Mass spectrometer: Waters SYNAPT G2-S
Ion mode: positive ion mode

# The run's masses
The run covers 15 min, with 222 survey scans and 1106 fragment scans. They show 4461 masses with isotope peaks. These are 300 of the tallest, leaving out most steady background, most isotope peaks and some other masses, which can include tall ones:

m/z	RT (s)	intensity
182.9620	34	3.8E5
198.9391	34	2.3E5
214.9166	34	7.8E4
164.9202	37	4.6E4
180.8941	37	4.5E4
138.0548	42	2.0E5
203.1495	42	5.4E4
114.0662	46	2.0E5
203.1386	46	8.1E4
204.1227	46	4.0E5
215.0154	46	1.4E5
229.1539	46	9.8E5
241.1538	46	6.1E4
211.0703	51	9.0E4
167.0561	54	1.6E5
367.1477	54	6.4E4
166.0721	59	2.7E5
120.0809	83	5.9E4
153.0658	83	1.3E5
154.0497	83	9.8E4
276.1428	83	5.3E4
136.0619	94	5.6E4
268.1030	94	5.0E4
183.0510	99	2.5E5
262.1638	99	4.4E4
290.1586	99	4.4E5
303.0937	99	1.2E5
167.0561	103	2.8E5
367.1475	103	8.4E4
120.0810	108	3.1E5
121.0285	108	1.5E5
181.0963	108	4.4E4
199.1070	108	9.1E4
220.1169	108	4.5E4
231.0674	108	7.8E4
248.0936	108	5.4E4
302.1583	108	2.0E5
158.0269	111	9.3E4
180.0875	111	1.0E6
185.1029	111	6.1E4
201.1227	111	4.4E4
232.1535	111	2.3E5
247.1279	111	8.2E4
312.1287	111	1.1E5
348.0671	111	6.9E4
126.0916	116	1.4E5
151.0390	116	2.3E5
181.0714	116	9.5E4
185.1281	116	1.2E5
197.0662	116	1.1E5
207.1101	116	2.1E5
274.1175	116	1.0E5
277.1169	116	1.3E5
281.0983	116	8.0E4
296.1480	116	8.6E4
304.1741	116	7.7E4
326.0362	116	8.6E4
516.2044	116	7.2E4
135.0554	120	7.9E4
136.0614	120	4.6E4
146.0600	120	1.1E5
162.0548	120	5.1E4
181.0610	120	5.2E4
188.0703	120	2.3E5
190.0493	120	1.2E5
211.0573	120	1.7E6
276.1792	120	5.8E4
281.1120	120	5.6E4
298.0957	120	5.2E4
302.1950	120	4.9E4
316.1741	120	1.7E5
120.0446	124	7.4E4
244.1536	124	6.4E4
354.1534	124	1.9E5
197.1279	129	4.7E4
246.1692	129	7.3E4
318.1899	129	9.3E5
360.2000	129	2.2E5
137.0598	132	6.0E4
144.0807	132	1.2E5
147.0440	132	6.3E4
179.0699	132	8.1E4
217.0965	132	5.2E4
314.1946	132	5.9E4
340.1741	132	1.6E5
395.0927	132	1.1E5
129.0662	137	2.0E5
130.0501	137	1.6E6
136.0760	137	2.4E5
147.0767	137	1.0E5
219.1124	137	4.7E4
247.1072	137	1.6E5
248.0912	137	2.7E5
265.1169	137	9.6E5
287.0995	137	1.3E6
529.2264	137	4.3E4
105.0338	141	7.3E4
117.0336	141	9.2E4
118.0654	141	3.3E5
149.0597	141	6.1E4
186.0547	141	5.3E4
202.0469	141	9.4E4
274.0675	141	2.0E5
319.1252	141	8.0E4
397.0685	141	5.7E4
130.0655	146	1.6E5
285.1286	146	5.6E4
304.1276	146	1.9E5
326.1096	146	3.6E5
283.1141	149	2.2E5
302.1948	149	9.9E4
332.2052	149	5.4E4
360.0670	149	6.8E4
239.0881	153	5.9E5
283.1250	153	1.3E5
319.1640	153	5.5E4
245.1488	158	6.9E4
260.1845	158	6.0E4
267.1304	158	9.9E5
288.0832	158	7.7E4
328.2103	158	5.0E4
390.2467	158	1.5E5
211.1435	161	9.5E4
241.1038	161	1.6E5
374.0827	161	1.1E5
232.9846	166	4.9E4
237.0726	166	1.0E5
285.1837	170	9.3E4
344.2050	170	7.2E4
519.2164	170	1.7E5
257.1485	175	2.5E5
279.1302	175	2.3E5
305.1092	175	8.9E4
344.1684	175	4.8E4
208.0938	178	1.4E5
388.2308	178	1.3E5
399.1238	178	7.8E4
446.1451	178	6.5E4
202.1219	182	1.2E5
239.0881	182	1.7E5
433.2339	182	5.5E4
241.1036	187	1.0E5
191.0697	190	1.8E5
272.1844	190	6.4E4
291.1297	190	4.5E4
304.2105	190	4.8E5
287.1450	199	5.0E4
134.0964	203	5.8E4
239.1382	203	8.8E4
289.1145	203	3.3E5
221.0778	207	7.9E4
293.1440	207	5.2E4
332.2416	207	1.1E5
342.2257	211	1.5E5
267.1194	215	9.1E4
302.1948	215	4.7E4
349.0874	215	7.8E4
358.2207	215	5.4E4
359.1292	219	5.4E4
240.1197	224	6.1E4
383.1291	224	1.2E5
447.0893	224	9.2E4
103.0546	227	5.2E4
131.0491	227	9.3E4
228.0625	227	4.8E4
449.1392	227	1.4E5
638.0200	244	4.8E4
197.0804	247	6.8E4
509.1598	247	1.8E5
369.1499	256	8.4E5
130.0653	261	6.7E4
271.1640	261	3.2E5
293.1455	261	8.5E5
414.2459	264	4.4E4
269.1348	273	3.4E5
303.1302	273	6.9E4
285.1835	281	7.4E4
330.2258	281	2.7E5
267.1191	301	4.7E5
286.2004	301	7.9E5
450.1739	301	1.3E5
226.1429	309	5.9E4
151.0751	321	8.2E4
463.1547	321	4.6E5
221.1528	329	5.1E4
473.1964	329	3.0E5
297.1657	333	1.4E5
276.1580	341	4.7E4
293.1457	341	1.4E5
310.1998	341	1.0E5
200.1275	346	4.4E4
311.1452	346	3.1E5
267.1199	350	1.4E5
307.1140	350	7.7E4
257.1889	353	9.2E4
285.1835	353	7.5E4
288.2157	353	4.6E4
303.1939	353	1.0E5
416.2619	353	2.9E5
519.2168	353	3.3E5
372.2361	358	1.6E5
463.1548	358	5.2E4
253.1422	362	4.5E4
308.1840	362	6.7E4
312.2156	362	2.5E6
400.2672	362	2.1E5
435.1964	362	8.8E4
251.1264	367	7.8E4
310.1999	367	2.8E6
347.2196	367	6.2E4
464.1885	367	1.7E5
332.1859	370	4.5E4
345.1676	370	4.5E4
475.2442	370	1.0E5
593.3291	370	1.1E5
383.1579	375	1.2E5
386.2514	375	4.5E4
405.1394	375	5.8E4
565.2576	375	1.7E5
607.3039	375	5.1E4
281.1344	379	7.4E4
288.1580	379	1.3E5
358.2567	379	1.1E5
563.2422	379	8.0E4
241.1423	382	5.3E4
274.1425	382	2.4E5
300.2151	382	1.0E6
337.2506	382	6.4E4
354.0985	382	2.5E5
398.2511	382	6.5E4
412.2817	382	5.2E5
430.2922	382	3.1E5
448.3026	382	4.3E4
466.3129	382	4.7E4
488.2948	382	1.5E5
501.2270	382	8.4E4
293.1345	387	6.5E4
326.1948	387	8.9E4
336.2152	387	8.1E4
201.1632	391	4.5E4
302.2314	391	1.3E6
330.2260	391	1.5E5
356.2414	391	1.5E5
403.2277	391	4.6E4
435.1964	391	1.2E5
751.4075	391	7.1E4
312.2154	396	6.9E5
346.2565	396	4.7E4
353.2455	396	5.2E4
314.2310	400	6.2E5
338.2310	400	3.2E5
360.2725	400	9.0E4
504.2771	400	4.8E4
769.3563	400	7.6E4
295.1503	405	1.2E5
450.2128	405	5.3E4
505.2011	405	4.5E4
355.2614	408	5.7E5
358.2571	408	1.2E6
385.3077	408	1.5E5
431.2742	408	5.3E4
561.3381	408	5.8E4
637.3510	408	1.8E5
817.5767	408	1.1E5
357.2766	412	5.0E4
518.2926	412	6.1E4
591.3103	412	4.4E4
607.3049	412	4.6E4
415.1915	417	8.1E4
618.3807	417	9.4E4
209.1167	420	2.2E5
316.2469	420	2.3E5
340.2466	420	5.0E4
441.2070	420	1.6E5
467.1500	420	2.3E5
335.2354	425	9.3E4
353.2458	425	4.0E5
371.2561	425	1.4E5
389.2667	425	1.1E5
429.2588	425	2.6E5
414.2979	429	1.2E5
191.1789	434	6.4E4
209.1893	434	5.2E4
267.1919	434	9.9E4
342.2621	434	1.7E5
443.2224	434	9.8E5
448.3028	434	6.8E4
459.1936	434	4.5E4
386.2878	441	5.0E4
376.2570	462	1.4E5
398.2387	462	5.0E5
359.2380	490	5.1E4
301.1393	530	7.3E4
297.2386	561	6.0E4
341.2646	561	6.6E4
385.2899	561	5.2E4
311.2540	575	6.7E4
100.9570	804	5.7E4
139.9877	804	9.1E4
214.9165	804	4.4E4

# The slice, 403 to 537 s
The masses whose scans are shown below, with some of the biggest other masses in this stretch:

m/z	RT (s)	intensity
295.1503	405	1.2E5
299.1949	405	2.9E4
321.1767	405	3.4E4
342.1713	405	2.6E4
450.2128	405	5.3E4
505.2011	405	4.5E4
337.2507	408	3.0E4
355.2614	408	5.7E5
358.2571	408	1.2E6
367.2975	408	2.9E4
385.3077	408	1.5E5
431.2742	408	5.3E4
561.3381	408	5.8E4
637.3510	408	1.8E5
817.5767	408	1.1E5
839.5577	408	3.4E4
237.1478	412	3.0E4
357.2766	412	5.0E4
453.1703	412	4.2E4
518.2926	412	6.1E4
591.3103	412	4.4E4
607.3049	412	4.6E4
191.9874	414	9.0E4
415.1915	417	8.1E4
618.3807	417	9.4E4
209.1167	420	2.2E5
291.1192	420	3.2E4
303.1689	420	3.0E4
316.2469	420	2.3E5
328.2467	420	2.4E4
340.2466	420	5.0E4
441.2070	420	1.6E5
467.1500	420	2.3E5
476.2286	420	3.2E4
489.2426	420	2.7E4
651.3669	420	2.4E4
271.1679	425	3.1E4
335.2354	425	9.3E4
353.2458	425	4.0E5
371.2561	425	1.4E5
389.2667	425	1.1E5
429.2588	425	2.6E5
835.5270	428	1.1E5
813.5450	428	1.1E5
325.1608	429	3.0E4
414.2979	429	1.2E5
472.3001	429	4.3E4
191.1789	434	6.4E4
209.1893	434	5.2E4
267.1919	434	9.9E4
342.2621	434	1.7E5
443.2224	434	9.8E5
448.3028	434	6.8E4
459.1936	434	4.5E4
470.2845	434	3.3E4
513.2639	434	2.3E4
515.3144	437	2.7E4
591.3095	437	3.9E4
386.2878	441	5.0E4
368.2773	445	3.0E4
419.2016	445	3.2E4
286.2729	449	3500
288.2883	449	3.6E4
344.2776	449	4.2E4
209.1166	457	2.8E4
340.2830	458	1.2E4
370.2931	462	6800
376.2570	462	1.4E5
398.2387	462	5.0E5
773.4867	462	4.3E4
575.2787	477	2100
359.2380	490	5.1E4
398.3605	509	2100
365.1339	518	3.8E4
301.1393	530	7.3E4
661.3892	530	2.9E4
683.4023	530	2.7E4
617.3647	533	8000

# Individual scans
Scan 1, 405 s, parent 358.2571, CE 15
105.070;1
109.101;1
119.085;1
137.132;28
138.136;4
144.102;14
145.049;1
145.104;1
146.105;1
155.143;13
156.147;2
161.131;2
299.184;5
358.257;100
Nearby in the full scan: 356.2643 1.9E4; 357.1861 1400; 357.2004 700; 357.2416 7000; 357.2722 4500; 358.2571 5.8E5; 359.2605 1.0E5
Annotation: Likely formula C19H35NO5 ([M+H]+, ion C19H36NO5+).
Fragment ions:
m/z 105.070 C8H9+
m/z 109.101 C8H13+
m/z 119.085 C9H11+
m/z 137.132 C10H17+
m/z 144.102 C7H14NO2+
m/z 145.049 C6H9O4+
m/z 155.143 C10H19O+
m/z 161.131 C12H17+
m/z 299.184 C16H27O5+ (loss of C3H9N)
m/z 358.257 C19H36NO5+ (precursor)

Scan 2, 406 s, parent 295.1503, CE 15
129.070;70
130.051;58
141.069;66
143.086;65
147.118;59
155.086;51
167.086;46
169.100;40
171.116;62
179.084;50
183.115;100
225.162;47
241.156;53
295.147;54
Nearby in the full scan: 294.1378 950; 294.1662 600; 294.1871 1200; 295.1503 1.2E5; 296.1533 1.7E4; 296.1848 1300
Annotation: Small ions: 155.086 C12H11+, 147.118 C11H15+, 143.086 C11H11+, 129.070 C10H9+. No formula scored well. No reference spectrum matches.

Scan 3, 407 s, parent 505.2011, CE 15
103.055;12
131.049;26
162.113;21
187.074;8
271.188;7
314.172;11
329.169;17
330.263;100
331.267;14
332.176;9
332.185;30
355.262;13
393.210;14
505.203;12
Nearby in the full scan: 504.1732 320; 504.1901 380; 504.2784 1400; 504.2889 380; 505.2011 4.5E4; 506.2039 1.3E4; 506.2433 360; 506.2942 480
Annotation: Composition C24H34NaO10+; not identified further. This scan alone may not settle the call. Some main peaks are unassigned, so the spectrum may be mixed.

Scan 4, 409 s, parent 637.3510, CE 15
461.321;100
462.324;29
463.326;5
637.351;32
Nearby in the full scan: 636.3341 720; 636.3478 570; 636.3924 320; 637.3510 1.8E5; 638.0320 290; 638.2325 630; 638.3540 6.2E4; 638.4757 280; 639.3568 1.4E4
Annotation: Best ion formula, uncertain: C32H54NaO11+. This scan alone may not settle the call.
Fragment ions:
m/z 461.321 C26H46NaO5+
m/z 637.351 C32H54NaO11+ (precursor)

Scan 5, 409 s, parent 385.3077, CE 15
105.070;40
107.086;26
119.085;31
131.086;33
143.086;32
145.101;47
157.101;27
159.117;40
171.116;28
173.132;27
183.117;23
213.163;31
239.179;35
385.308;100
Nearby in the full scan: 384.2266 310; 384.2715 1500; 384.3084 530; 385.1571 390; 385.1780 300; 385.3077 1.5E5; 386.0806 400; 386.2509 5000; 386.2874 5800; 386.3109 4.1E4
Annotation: Composition C26H41O2+; not identified further.
Fragment ions:
m/z 105.070 C8H9+
m/z 107.086 C8H11+
m/z 119.085 C9H11+
m/z 131.086 C10H11+
m/z 143.086 C11H11+
m/z 145.101 C11H13+
m/z 157.101 C12H13+
m/z 159.117 C12H15+
m/z 171.116 C13H15+
m/z 173.132 C13H17+
m/z 183.117 C14H15+
m/z 213.163 C16H21+
m/z 239.179 C18H23+
m/z 385.308 C26H41O2+ (precursor)

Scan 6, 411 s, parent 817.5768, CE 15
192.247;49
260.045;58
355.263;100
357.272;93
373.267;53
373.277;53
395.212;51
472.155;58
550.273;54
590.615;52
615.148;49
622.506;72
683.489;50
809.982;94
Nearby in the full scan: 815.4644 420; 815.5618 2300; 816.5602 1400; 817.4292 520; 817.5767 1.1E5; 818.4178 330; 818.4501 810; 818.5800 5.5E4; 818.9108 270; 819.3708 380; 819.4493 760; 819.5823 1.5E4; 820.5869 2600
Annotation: Best ion formula, uncertain: C48H81O10+. This scan alone may not settle the call. Some main peaks are unassigned, so the spectrum may be mixed.

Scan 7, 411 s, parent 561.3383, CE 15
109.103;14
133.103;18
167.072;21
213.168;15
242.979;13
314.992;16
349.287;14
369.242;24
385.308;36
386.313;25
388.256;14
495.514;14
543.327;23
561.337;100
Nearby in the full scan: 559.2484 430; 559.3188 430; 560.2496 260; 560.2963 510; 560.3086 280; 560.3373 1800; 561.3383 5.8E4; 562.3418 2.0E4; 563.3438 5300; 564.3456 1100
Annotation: Losses from the precursor: H2O to 543.327, C6H8O6 to 385.308. No formula scored well. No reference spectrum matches.

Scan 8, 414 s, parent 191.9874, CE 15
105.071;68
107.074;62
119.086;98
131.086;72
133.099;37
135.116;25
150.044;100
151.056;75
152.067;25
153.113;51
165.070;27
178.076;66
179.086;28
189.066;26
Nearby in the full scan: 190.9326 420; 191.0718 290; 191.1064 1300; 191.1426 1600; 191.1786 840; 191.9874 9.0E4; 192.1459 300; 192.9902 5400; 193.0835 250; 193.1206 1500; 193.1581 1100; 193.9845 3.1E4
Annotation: No formula scored well. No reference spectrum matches.

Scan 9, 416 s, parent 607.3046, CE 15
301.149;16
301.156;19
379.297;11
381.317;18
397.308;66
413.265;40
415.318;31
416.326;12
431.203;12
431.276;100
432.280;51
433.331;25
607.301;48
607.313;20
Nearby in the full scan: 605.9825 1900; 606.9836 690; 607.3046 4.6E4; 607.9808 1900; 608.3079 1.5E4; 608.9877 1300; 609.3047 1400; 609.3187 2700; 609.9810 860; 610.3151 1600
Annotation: Best ion formula, uncertain: C30H48NaO11+. This ion alone may not settle the call.
Fragment ions:
m/z 301.149 C11H25O9+
m/z 381.317 C27H41O+
m/z 413.265 C24H38NaO4+
m/z 431.203 C22H32NaO7+
m/z 431.276 C24H40NaO5+
m/z 607.313 C30H48NaO11+ (precursor)

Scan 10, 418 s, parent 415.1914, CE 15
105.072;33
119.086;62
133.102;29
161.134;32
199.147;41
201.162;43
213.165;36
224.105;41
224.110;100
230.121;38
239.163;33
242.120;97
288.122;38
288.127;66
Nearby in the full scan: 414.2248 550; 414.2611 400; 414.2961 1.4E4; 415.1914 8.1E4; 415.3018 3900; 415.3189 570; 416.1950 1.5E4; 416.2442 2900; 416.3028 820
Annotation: Small ions: 161.134 C12H17+, 133.102 C10H13+, 119.086 C9H11+. No formula scored well. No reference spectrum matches.

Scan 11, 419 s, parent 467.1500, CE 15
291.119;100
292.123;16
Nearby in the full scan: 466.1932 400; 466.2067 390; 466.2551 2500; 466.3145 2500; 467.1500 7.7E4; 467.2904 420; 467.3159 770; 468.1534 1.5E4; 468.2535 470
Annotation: Best ion formula, uncertain: C20H28NaO11+.
Fragment ions:
m/z 291.119 C14H20NaO5+

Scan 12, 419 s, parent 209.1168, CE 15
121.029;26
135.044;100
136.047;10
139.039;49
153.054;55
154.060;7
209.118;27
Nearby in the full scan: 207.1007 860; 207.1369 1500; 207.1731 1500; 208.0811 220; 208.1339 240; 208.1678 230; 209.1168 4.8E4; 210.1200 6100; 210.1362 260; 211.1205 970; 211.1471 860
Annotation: Likely formula C12H16O3 ([M+H]+, ion C12H17O3+).
Fragment ions:
m/z 121.029 C7H5O2+ (loss of C5H12O)
m/z 135.044 C8H7O2+ (loss of C4H10O)
m/z 139.039 C7H7O3+ (loss of C5H10)
m/z 153.054 C8H9O3+ (loss of C4H8)
m/z 209.118 C12H17O3+ (precursor)

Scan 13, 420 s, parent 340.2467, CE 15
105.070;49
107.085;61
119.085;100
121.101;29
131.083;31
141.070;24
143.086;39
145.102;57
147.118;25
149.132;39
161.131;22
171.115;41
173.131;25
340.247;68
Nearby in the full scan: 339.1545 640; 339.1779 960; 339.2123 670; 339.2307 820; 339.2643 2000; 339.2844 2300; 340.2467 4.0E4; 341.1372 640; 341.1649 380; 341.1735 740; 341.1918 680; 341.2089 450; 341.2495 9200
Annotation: Best ion formula, uncertain: C19H34NO4+. This scan alone may not settle the call.
Fragment ions:
m/z 105.070 C8H9+
m/z 107.085 C8H11+
m/z 119.085 C9H11+
m/z 121.101 C9H13+
m/z 141.070 C11H9+
m/z 143.086 C11H11+
m/z 145.102 C11H13+
m/z 147.118 C11H15+
m/z 149.132 C11H17+
m/z 340.247 C19H34NO4+ (precursor)

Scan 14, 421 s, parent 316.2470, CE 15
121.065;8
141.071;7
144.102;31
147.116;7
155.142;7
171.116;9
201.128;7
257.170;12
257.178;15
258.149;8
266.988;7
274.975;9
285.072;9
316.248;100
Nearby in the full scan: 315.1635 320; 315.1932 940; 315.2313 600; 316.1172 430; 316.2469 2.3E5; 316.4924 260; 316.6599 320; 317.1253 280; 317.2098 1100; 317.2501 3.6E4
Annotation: Best ion formula, uncertain: C17H34NO4+. This scan alone may not settle the call.

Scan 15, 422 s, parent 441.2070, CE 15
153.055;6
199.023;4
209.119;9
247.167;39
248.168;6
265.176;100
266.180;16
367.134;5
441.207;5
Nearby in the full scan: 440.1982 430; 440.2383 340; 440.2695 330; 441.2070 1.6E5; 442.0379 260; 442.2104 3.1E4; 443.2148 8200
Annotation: Likely formula C20H34O9 ([M+Na]+, ion C20H34NaO9+).
Fragment ions:
m/z 153.055 C8H9O3+
m/z 209.119 C12H17O3+
m/z 247.167 C14H24NaO2+
m/z 265.176 C14H26NaO3+
m/z 367.134 C16H24NaO8+ (loss of C4H10O)
m/z 441.207 C20H34NaO9+ (precursor)

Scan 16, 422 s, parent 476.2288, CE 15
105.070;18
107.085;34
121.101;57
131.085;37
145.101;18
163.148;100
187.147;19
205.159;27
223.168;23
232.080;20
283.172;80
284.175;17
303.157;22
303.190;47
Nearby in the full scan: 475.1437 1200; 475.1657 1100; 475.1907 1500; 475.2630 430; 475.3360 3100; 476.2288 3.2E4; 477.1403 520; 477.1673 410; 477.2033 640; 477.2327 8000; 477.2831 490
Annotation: Small ions: 145.101 C11H13+, 131.085 C10H11+, 121.101 C9H13+, 107.085 C8H11+. No formula scored well. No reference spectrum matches.

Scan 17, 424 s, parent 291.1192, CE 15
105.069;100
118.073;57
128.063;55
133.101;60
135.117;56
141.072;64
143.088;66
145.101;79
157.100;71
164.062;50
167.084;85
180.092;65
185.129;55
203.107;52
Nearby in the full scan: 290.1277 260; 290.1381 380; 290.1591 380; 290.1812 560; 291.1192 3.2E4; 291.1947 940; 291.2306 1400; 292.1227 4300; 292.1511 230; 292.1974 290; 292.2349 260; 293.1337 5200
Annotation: Appears at about the same time as scan 11, which has this ion among its fragments, so it may be a piece broken off in the ion source. From this scan alone: Best ion formula, uncertain: C14H20NaO5+. May be an in-source fragment.
Fragment ions:
m/z 133.101 C10H13+
m/z 135.117 C10H15+
m/z 145.101 C11H13+
m/z 203.107 C13H15O2+

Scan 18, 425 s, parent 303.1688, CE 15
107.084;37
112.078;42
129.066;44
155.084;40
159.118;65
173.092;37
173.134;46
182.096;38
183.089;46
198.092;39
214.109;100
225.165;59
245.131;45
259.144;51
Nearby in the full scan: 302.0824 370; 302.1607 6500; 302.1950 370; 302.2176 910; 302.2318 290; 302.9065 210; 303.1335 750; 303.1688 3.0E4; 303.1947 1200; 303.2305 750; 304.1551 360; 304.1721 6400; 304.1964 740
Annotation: Tentatively CCC1=C(C)C(=O)NC1=Cc1[nH]c(C)c(CCC(=O)O)c1C or a related isomer (C17H22N2O3, [M+H]+). This scan alone may not settle the call.
Fragment ions:
m/z 129.066 C5H9N2O2+
m/z 155.084 C12H11+
m/z 159.118 C12H15+
m/z 173.092 C7H13N2O3+
m/z 173.134 C13H17+
m/z 182.096 C13H12N+
m/z 198.092 C13H12NO+
m/z 259.144 C15H19N2O2+ (loss of C2H4O)
Ranked candidates for C17H22N2O3 [M+H]+:
CCC1=C(C)C(=O)NC1=Cc1[nH]c(C)c(CCC(=O)O)c1C: 18%
CCC1=C(CC)C(=Cc2[nH]cc(CCC(=O)O)c2C)NC1=O: 4%
CCC1=C(C)C(=O)NC1=Cc1cc(C)c(CCCC(=O)O)[nH]1: 3%
none of these: 75%

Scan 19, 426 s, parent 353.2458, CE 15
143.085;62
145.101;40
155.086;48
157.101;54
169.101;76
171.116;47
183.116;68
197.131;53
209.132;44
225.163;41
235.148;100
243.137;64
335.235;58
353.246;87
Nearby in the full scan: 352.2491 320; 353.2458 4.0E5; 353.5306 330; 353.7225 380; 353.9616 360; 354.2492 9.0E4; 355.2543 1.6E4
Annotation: Composition C24H33O2+; not identified further.
Fragment ions:
m/z 143.085 C11H11+
m/z 145.101 C11H13+
m/z 155.086 C12H11+
m/z 157.101 C12H13+
m/z 169.101 C13H13+
m/z 171.116 C13H15+
m/z 183.116 C14H15+
m/z 197.131 C15H17+
m/z 209.132 C16H17+
m/z 225.163 C17H21+
m/z 235.148 C18H19+
m/z 243.137 C16H19O2+
m/z 335.235 C24H31O+ (loss of H2O)
m/z 353.246 C24H33O2+ (precursor)

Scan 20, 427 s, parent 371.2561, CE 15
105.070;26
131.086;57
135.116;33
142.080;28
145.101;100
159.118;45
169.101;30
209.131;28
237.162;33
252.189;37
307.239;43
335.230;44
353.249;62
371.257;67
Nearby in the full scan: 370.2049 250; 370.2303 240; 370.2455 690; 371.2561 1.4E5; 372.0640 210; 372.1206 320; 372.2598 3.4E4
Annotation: Best ion formula, uncertain: C24H35O3+.
Fragment ions:
m/z 105.070 C8H9+
m/z 131.086 C10H11+
m/z 135.116 C10H15+
m/z 145.101 C11H13+
m/z 159.118 C12H15+
m/z 169.101 C13H13+
m/z 209.131 C16H17+
m/z 237.162 C18H21+
m/z 353.249 C24H33O2+ (loss of H2O)
m/z 371.257 C24H35O3+ (precursor)

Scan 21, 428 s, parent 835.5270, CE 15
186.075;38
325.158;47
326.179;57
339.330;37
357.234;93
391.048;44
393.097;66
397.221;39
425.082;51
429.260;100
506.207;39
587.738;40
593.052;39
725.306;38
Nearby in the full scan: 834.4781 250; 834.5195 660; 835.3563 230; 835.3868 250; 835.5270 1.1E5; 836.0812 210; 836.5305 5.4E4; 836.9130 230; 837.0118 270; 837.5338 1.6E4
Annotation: Best ion formula, uncertain: C48H76NaO10+. This ion alone may not settle the call.

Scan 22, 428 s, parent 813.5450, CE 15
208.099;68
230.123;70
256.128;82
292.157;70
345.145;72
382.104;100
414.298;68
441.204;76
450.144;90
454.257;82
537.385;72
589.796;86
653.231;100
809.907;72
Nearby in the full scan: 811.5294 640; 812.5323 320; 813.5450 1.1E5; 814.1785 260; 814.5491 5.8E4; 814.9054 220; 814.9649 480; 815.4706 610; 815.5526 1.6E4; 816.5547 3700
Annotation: Composition C48H77O10+; not identified further. This scan alone may not settle the call. Some main peaks are unassigned, so the spectrum may be mixed.

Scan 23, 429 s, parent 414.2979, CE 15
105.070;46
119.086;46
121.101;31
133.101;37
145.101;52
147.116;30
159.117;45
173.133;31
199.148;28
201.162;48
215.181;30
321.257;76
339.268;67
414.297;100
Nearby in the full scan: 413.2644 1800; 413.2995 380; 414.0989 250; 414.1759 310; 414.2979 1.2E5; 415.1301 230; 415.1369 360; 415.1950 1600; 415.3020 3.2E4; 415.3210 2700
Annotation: Composition C26H40NO3+; not identified further. Class: Steroids and steroid derivatives.
Fragment ions:
m/z 105.070 C8H9+
m/z 119.086 C9H11+
m/z 121.101 C9H13+
m/z 133.101 C10H13+
m/z 145.101 C11H13+
m/z 147.116 C11H15+
m/z 159.117 C12H15+
m/z 173.133 C13H17+
m/z 199.148 C15H19+
m/z 215.181 C16H23+
m/z 321.257 C24H33+ (loss of C2H7NO3)
m/z 339.268 C24H35O+ (loss of C2H5NO2)
m/z 414.297 C26H40NO3+ (precursor)

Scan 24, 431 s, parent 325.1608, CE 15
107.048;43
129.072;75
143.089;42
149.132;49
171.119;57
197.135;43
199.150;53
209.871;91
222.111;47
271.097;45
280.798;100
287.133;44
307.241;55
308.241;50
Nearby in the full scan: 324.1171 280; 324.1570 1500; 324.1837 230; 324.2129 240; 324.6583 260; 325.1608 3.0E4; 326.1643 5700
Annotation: Best ion formula, uncertain: C15H26NaO6+. The call may need more than this one scan. Some main peaks are unassigned, so the spectrum may be mixed.

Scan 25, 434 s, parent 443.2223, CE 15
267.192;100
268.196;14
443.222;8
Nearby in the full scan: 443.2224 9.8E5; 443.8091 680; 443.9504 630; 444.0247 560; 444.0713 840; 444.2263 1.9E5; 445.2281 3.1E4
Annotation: Likely formula C20H36O9 ([M+Na]+, ion C20H36NaO9+).
Fragment ions:
m/z 267.192 C14H28NaO3+
m/z 443.222 C20H36NaO9+ (precursor)

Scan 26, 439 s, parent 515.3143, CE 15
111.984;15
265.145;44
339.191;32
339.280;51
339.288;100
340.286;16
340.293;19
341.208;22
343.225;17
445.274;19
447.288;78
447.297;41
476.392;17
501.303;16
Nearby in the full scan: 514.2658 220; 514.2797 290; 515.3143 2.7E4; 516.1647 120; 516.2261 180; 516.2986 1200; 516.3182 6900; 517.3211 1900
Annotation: Losses from the precursor: C6H8O6 to 339.280. Ranked ion formulas (unconfirmed): C26H47N2O6S+ 0.21. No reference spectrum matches.

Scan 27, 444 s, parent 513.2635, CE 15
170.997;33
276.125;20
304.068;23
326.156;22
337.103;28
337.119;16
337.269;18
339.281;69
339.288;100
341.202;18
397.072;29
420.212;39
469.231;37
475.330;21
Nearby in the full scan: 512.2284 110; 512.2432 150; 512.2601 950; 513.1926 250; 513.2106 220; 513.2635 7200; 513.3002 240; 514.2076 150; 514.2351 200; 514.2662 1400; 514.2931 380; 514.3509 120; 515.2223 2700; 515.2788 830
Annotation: Best ion formula, uncertain: C24H42NaO10+. This scan alone may not settle the call. Some main peaks are unassigned, so the spectrum may be mixed.

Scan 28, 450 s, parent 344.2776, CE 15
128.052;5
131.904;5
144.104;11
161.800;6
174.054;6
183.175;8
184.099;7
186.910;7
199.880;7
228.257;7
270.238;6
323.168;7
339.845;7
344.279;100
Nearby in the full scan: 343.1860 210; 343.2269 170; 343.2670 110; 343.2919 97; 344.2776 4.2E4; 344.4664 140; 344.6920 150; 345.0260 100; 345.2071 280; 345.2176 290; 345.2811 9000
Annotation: Best ion formula, uncertain: C19H38NO4+. This scan alone may not settle the call.

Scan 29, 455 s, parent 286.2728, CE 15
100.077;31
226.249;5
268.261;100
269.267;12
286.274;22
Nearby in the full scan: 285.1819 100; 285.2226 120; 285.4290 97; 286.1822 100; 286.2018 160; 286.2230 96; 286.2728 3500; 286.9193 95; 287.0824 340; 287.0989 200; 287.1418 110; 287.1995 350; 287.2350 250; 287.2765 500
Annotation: Composition C17H36NO2+; not identified further.
Fragment ions:
m/z 100.077 C5H10NO+
m/z 268.261 C17H34NO+ (loss of H2O)
m/z 286.274 C17H36NO2+ (precursor)

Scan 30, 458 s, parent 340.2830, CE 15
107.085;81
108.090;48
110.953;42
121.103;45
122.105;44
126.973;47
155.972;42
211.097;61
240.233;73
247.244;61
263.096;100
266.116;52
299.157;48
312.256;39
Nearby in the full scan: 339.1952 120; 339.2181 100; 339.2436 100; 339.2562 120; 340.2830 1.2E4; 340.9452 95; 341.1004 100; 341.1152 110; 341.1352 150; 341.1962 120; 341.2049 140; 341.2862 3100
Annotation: Small ions: 107.085 C8H11+. No formula scored well. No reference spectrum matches.

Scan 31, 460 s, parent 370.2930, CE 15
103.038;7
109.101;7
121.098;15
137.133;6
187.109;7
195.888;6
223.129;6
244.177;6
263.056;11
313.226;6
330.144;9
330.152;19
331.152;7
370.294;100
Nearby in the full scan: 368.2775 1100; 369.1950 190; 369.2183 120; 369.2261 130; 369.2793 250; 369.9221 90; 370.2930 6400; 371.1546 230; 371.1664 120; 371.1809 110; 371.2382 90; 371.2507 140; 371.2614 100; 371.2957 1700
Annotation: Small ions: 137.133 C10H17+, 103.038 C4H7O3+. No formula scored well. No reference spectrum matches.

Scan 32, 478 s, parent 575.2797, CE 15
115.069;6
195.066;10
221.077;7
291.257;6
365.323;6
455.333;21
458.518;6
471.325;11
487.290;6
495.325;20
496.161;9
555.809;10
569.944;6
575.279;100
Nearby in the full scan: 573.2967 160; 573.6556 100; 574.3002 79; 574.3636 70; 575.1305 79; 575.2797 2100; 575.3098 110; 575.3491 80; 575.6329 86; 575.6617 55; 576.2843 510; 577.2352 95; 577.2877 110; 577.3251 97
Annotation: Losses from the precursor: SO3 to 495.325. No formula scored well. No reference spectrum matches.

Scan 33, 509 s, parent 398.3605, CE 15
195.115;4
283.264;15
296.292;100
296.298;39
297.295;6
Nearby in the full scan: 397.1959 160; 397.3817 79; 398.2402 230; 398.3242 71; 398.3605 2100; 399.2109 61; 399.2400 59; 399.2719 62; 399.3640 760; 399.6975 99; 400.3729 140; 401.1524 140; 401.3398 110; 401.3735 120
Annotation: Best ion formula, uncertain: C24H48NO3+. This scan alone may not settle the call. Some main peaks are unassigned, so the spectrum may be mixed.

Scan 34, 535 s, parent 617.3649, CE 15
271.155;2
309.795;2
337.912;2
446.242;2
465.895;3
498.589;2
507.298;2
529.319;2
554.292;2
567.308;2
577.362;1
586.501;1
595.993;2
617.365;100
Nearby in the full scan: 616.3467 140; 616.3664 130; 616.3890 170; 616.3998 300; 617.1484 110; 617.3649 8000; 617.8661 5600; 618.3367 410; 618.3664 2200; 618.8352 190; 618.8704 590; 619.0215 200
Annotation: Likely multiply charged ion. This ion alone may not settle the call.

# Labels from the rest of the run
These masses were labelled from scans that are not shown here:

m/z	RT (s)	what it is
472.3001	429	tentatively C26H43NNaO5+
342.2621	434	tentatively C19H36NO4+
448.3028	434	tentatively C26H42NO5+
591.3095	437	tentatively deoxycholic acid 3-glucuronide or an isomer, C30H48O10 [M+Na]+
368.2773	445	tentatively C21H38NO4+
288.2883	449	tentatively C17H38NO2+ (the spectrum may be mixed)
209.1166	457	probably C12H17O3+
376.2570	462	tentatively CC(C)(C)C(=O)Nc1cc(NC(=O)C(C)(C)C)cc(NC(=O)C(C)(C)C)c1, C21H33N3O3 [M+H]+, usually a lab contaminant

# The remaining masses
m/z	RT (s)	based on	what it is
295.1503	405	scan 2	unknown
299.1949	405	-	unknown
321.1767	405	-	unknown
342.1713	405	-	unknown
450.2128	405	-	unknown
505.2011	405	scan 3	probably C24H34NaO10+ (the spectrum may be mixed)
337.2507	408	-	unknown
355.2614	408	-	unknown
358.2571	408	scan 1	probably C19H35NO5 [M+H]+
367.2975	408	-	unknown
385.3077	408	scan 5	C26H41O2+
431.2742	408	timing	probably an in-source fragment of the molecule that gives 607.3049 (tentatively C30H48NaO11+)
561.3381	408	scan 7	unknown
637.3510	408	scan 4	tentatively C32H54NaO11+
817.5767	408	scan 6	tentatively C48H81O10+ (the spectrum may be mixed)
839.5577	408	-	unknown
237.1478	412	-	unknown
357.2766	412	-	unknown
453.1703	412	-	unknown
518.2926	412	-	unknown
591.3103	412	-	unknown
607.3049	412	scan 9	tentatively C30H48NaO11+
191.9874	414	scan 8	unknown
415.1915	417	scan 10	unknown
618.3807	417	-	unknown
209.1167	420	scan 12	probably C12H16O3 [M+H]+
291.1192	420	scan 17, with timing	C14H20NaO5+, probably an in-source fragment of the molecule that gives 467.1500 (tentatively C20H28NaO11+)
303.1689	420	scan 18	tentatively CCC1=C(C)C(=O)NC1=Cc1[nH]c(C)c(CCC(=O)O)c1C or an isomer, C17H22N2O3 [M+H]+
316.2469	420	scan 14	tentatively C17H34NO4+
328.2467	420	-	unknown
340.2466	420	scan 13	tentatively C19H34NO4+
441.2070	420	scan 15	probably C20H34O9 [M+Na]+
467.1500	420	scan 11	tentatively C20H28NaO11+
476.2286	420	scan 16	unknown
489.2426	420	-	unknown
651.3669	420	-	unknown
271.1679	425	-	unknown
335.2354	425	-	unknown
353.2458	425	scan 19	C24H33O2+
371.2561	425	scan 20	tentatively C24H35O3+
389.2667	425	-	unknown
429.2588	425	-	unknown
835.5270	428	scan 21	tentatively C48H76NaO10+
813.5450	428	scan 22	probably C48H77O10+ (the spectrum may be mixed)
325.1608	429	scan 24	tentatively C15H26NaO6+ (the spectrum may be mixed)
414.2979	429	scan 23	C26H40NO3+
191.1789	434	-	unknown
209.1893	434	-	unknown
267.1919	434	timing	probably an in-source fragment of the molecule that gives 443.2224 (C20H36O9)
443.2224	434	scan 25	probably C20H36O9 [M+Na]+
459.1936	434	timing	probably [M+K]+ of the molecule that gives 443.2224 (C20H36O9)
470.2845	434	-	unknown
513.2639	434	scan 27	tentatively C24H42NaO10+ (the spectrum may be mixed)
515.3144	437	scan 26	unknown
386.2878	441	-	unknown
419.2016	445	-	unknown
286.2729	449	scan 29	C17H36NO2+
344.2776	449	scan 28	tentatively C19H38NO4+
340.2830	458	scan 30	unknown
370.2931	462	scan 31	unknown
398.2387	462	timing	probably [M+Na]+ of the molecule that gives 376.2570 (C21H33N3O3), usually a lab contaminant
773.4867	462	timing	probably [2M+Na]+ of the molecule that gives 376.2570 (C21H33N3O3), usually a lab contaminant
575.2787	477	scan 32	unknown
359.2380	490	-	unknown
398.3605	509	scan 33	tentatively C24H48NO3+ (the spectrum may be mixed)
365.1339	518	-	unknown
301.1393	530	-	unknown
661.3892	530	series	probably a PEG-type polymer or detergent, one of a series 44.026 Da apart in neutral mass
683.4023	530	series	probably a PEG-type polymer or detergent, one of a series 44.026 Da apart in neutral mass
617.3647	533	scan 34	probably a multiply charged ion, in a PEG-type series, so probably a contaminant

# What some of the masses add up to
- At 434 s, 3 masses probably come from one molecule, C20H36O9: 443.2224 [M+Na]+, 459.1936 [M+K]+ and 267.1919 fragment.
- At 462 s, 3 masses probably come from one molecule, tentatively CC(C)(C)C(=O)Nc1cc(NC(=O)C(C)(C)C)cc(NC(=O)C(C)(C)C)c1 (C21H33N3O3), usually a lab contaminant: 376.2570 [M+H]+, 398.2387 [M+Na]+ and 773.4867 [2M+Na]+.